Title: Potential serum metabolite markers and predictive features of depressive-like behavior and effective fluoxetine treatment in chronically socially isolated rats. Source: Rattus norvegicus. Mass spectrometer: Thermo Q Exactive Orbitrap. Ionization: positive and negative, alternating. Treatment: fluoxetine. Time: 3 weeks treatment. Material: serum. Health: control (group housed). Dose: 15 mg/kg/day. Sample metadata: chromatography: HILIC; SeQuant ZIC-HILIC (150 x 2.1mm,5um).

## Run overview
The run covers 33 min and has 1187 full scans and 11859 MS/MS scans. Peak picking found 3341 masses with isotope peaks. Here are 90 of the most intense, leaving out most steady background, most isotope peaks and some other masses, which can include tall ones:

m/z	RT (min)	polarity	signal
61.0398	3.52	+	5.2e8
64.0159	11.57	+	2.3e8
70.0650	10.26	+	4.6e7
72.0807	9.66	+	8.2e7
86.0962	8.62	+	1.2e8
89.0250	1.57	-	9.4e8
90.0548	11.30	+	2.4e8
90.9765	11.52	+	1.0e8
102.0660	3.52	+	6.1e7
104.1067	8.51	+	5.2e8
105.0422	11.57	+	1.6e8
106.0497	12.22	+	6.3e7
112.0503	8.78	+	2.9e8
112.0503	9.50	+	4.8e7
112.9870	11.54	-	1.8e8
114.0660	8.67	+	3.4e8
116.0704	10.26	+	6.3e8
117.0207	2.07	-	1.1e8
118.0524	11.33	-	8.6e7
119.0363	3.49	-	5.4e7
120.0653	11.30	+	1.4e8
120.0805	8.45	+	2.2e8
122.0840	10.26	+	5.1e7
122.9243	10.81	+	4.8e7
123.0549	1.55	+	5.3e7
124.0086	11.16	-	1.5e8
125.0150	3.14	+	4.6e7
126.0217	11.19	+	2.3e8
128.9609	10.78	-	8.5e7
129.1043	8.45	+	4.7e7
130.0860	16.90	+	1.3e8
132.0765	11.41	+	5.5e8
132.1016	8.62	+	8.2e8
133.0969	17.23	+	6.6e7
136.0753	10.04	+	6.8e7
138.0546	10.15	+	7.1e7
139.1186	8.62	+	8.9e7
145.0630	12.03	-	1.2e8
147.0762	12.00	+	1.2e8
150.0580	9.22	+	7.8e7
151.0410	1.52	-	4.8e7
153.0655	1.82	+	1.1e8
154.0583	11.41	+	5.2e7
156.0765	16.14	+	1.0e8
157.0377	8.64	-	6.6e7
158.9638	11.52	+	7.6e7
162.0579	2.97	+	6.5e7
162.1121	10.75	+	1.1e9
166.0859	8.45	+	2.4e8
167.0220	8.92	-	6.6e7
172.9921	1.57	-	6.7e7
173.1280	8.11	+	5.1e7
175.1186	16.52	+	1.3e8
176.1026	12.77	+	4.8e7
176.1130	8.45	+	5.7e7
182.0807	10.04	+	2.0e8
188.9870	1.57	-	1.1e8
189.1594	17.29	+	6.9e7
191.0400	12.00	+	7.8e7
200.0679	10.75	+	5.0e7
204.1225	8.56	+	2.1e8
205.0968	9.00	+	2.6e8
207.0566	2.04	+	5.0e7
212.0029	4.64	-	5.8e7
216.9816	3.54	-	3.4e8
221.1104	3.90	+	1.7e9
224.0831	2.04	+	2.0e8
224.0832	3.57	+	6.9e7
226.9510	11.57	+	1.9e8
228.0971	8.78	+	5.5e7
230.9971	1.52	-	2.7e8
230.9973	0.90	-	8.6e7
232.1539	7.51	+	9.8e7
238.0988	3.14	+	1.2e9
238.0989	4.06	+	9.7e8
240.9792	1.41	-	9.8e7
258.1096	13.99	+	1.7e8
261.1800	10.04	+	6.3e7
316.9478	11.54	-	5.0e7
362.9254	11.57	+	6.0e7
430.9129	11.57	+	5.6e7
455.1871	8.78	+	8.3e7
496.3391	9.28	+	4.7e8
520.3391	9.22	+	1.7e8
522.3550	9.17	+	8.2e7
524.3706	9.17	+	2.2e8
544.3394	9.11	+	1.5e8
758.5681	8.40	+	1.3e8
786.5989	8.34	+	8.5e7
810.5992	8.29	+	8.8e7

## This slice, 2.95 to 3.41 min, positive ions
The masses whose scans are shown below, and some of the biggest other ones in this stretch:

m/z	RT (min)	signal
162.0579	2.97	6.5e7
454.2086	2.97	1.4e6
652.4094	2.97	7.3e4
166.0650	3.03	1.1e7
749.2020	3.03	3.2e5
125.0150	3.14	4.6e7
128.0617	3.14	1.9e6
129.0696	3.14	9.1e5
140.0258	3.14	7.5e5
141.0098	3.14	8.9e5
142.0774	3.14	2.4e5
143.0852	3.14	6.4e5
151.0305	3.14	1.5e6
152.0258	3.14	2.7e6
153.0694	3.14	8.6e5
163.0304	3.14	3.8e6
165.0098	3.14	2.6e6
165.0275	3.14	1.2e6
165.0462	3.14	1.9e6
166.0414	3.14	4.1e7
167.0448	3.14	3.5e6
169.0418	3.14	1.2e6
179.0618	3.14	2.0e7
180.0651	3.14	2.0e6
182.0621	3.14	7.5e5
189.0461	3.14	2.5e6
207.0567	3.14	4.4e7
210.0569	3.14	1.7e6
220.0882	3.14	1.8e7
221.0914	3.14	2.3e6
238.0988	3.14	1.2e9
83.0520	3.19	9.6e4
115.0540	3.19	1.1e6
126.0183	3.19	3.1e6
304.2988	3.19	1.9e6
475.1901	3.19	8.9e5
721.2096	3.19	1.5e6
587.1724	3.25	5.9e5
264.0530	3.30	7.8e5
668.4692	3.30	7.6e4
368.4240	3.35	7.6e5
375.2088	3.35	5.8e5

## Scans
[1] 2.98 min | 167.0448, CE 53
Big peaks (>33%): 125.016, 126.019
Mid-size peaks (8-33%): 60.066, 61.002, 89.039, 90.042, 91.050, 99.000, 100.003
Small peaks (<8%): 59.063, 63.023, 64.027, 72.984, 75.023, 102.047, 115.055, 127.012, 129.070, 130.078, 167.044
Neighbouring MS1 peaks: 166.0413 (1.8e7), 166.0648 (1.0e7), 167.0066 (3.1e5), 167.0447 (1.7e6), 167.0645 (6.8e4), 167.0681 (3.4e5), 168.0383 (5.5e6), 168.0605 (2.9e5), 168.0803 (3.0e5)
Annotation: Ion formula C9H9ClN+; adduct and structure open. The selected precursor is its M+1 isotope peak.

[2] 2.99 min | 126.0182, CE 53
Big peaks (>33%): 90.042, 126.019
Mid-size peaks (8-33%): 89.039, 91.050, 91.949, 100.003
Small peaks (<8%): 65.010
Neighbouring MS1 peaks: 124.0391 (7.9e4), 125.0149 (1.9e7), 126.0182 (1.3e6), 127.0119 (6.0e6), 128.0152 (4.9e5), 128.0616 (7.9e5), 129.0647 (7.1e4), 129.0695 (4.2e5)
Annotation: Ion formula C7H6Cl+; adduct and structure open. The selected precursor is its M+1 isotope peak.

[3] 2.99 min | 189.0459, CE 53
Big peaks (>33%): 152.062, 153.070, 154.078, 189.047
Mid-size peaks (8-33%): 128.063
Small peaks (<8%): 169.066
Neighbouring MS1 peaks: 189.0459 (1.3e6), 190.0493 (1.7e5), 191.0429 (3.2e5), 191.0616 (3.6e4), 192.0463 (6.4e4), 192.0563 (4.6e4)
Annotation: Ion formula C12H10Cl+; adduct and structure open. (p = 0.99).
Chance of each structure:
- 1-(8-chloronaphthalen-1-yl)ethanol, CC(O)c1cccc2cccc(Cl)c12 as [M+H-H2O]+ (14%)
- Clc1ccc(-c2ccccc2)cc1 as [M+H]+ (5%)
- not listed (81%)
Peak assignments:
- m/z 153.070 C12H9+
- m/z 154.078 C12H10+•
- m/z 189.047 C12H10Cl+ (precursor)

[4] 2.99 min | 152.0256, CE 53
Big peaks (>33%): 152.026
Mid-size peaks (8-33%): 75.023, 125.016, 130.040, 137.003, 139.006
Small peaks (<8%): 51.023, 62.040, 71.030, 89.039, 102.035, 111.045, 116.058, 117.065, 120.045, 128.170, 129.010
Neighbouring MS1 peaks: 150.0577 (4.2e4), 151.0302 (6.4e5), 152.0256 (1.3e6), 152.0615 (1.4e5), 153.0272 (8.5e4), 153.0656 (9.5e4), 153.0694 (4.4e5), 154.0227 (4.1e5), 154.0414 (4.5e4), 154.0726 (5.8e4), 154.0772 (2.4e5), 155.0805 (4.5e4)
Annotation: Mass differences fit HCN to 125.016. Tentative formulas, best first: C8H7ClN+, score 0.93. If C8H7ClN+: peaks explained: 125.016 C7H6Cl+, 102.035 C7H4N+, 89.039 C7H5+, 51.023 C4H3+. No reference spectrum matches.

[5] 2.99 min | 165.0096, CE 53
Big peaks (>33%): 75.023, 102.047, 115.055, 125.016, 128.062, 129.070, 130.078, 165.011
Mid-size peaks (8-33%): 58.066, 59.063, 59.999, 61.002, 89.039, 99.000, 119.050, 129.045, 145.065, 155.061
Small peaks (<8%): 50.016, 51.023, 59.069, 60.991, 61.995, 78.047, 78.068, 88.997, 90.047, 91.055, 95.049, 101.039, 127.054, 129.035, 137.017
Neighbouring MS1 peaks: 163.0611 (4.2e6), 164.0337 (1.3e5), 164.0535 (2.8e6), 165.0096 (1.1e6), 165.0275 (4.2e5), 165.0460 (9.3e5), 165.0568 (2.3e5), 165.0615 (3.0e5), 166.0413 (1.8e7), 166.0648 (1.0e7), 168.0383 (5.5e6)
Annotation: Best ion formula, uncertain: C9H6ClO+. The call may need more than this one scan. The spectrum may be mixed.

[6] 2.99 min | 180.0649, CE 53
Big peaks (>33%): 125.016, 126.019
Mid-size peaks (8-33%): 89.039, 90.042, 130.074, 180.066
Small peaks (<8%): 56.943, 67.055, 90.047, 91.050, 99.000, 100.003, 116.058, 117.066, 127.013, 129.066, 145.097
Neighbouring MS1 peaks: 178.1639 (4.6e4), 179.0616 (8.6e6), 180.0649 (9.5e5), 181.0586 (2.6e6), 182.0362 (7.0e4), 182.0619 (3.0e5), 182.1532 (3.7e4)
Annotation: Ion formula C11H12Cl+; adduct and structure open. The selected precursor is its M+1 isotope peak.

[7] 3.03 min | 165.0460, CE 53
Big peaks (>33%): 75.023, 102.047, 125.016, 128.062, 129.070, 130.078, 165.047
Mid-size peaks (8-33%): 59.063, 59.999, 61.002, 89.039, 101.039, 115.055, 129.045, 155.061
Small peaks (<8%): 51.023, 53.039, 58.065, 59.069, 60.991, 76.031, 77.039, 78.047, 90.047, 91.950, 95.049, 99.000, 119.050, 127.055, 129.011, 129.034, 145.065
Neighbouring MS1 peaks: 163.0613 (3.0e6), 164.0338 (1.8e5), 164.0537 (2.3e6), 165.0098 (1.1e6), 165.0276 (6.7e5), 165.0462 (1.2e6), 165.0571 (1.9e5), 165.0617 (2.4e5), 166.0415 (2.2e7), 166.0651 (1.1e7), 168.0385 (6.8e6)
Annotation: Ion formula C10H10Cl+; adduct and structure open. (p = 0.95) The spectrum may be mixed.
Chance of each structure for C10H11ClO [M+H-H2O]+:
- 1-(4-chlorophenyl)cyclobutan-1-ol, OC1(c2ccc(Cl)cc2)CCC1 (15%)
- 1-(2-chlorophenyl)cyclobutan-1-ol, OC1(c2ccccc2Cl)CCC1 (5%)
- not listed (80%)
Peak assignments:
- m/z 51.023 C4H3+
- m/z 89.039 C7H5+
- m/z 99.000 C5H4Cl+
- m/z 101.039 C8H5+
- m/z 102.047 C8H6+•
- m/z 115.055 C9H7+
- m/z 125.016 C7H6Cl+
- m/z 129.070 C10H9+
- m/z 130.078 C10H10+•
- m/z 165.047 C10H10Cl+ (precursor)

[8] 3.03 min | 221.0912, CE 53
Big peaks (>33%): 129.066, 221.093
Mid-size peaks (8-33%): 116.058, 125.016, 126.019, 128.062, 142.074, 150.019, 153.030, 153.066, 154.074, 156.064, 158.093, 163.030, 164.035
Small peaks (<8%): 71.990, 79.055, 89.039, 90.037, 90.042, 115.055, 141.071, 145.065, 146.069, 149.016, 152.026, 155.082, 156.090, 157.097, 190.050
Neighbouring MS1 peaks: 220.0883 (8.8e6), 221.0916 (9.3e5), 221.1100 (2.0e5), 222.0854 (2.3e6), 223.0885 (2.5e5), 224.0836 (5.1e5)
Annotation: Best ion formula, uncertain: C13H15ClN+. The selected precursor is its M+1 isotope peak.

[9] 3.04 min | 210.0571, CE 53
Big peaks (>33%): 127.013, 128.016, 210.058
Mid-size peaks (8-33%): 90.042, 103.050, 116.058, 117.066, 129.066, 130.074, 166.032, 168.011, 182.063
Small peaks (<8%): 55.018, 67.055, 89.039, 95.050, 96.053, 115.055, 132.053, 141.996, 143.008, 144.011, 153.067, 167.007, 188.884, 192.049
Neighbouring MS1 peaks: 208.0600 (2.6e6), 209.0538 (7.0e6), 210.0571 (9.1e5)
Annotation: Probably not a sample metabolite as such: iron adduct ion, FeC9H16NO+. A better scan would help confirm this. (p = 0.90)

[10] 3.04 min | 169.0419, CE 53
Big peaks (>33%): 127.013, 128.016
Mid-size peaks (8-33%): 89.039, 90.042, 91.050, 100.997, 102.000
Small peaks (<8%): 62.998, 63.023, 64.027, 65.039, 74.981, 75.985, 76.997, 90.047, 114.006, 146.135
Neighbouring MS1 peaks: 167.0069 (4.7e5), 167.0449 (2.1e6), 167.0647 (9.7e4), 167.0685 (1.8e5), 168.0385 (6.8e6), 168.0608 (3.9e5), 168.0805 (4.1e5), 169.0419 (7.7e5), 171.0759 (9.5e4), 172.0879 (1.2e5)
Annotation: No formula scored well. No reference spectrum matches.

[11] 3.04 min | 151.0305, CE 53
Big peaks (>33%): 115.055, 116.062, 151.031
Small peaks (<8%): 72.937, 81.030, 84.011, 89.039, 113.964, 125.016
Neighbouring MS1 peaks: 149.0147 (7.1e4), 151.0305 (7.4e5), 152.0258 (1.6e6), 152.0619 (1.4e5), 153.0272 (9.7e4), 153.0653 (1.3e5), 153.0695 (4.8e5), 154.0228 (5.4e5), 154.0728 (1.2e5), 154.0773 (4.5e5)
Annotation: Ion formula C9H8Cl+; adduct and structure open. (p = 0.99).
Peak assignments:
- m/z 89.039 C7H5+
- m/z 115.055 C9H7+
- m/z 116.062 C9H8+•
- m/z 125.016 C7H6Cl+
- m/z 151.031 C9H8Cl+ (precursor)

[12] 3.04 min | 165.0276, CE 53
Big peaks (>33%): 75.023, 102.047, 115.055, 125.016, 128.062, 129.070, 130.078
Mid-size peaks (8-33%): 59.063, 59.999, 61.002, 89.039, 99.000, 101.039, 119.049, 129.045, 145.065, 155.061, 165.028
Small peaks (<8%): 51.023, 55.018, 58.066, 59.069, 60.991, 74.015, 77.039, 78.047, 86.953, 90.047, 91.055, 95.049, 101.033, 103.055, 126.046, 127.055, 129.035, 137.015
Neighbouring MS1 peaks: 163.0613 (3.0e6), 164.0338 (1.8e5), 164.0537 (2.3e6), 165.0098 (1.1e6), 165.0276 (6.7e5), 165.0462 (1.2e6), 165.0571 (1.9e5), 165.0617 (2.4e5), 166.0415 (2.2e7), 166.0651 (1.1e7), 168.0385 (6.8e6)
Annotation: No formula scored well. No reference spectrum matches. The spectrum may be mixed.

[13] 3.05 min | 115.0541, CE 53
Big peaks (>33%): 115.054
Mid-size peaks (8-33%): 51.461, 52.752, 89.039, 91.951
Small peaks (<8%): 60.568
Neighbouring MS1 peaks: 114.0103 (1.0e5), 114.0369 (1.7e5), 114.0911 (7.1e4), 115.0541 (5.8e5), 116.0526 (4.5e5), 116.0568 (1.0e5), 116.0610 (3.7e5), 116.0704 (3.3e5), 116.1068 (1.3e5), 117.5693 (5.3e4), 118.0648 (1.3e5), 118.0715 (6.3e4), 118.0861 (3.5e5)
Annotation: Best ion formula, uncertain: C9H7+. A better scan would help confirm this.

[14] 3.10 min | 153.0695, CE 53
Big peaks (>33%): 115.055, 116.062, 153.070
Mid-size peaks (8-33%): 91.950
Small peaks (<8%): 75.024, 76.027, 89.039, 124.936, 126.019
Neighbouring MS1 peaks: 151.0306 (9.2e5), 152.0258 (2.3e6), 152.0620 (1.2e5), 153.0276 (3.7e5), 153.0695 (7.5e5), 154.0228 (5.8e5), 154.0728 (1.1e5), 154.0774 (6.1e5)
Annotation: Ion formula C12H9+; adduct and structure open.

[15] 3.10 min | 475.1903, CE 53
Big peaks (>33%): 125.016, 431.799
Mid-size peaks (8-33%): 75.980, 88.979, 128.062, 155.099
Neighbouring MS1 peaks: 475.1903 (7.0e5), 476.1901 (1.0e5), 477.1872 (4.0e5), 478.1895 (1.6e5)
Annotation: Likely Ketamine, CNC1(c2ccccc2Cl)CCCCC1=O (C13H16ClNO, [2M+H]+). This ion alone may not settle the call. (p = 0.72).
Peak assignments:
- m/z 88.979 C3H2ClO+
- m/z 125.016 C7H6Cl+ chlorobenzyl
- m/z 128.062 C10H8+•

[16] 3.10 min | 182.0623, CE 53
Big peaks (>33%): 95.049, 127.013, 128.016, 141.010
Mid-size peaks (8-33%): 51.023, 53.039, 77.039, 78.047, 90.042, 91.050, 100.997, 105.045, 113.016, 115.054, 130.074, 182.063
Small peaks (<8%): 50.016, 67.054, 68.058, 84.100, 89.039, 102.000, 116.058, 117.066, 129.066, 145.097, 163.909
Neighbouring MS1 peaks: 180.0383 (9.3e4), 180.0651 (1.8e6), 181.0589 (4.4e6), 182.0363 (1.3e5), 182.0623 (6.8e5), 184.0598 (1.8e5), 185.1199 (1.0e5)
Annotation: No formula scored well. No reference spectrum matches.

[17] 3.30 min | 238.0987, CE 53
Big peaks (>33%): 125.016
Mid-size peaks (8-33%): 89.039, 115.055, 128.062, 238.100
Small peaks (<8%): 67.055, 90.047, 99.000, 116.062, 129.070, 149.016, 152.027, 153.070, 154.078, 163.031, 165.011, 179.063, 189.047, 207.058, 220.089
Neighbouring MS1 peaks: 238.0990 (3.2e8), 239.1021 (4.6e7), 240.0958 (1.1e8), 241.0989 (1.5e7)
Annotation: This mass peaks at the same time as that of scan 15, and the two masses fit one molecule, C13H16ClNO, as [2M+H]+ there and [M+H]+ here. Ketamine, C13H16ClNO, [M+H]+, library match (level 2). SMILES CNC1(c2ccccc2Cl)CCCCC1=O.
Peak assignments:
- m/z 67.055 C5H7+
- m/z 89.039 C7H5+
- m/z 99.000 C5H4Cl+
- m/z 115.055 C9H7+
- m/z 125.016 C7H6Cl+ chlorobenzyl
- m/z 128.062 C10H8+•
- m/z 129.070 C10H9+
- m/z 149.016 C9H6Cl+
- m/z 152.027 C8H7ClN+
- m/z 163.031 C10H8Cl+
- m/z 165.011 C9H6ClO+
- m/z 238.100 C13H17ClNO+ (precursor)

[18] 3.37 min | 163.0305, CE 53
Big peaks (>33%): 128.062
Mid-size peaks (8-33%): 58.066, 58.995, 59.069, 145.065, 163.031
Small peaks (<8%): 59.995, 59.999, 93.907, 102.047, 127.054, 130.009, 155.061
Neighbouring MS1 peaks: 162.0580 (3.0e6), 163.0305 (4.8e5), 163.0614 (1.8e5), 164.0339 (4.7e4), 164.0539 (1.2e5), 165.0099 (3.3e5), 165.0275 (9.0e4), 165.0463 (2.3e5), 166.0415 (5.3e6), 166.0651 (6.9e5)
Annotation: Ion formula C10H8Cl+; adduct and structure open. May be an in-source fragment. (p = 0.96).
Peak assignments:
- m/z 127.054 C10H7+
- m/z 128.062 C10H8+•
- m/z 163.031 C10H8Cl+ (precursor)

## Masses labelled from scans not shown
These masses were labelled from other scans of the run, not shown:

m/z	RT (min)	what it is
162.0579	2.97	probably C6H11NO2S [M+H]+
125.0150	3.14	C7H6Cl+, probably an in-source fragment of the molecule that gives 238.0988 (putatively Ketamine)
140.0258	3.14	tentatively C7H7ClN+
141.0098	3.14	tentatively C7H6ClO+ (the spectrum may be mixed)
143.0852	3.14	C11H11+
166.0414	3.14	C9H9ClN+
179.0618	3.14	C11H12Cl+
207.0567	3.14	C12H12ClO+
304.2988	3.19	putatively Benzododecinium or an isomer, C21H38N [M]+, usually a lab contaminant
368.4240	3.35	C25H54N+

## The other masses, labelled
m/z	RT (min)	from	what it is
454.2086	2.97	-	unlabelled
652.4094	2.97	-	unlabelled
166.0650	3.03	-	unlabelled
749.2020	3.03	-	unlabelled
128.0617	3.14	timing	probably an in-source fragment of the molecule that gives 238.0988 (putatively Ketamine)
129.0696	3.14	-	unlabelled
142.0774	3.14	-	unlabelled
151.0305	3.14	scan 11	C9H8Cl+
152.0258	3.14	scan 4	unlabelled
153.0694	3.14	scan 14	probably C12H9+
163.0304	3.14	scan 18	probably C10H8Cl+
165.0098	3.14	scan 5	tentatively C9H6ClO+ (the spectrum may be mixed)
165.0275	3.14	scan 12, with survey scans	probably an isotope peak of 163.0304
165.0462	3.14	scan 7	C10H10Cl+ (the spectrum may be mixed)
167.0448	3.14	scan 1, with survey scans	probably an isotope peak of 166.0414
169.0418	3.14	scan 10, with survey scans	probably an isotope peak of 166.0414
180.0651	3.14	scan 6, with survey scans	probably an isotope peak of 179.0618
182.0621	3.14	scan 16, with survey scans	probably an isotope peak of 179.0618
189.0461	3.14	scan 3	C12H10Cl+
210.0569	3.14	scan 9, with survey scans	probably an isotope peak of 207.0567
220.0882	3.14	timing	probably [M+H-H2O]+ of the molecule that gives 238.0988 (putatively Ketamine)
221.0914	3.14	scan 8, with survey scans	probably an isotope peak of 220.0882
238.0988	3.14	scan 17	putatively Ketamine, C13H16ClNO [M+H]+
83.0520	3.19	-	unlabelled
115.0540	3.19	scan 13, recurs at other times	tentatively C9H7+ (perhaps background, or a peak's tail)
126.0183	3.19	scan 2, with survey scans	probably an isotope peak of 125.0150
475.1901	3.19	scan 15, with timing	probably [2M+H]+ of the molecule that gives 238.0988 (putatively Ketamine)
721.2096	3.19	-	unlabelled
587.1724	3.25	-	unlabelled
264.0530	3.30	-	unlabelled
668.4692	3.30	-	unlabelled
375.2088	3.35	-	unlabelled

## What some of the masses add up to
- At 3.14 min, 5 masses probably come from one molecule, putatively Ketamine (C13H16ClNO): 238.0988 [M+H]+, 220.0882 [M+H-H2O]+, 475.1901 [2M+H]+, 125.0150 fragment and 128.0617 fragment.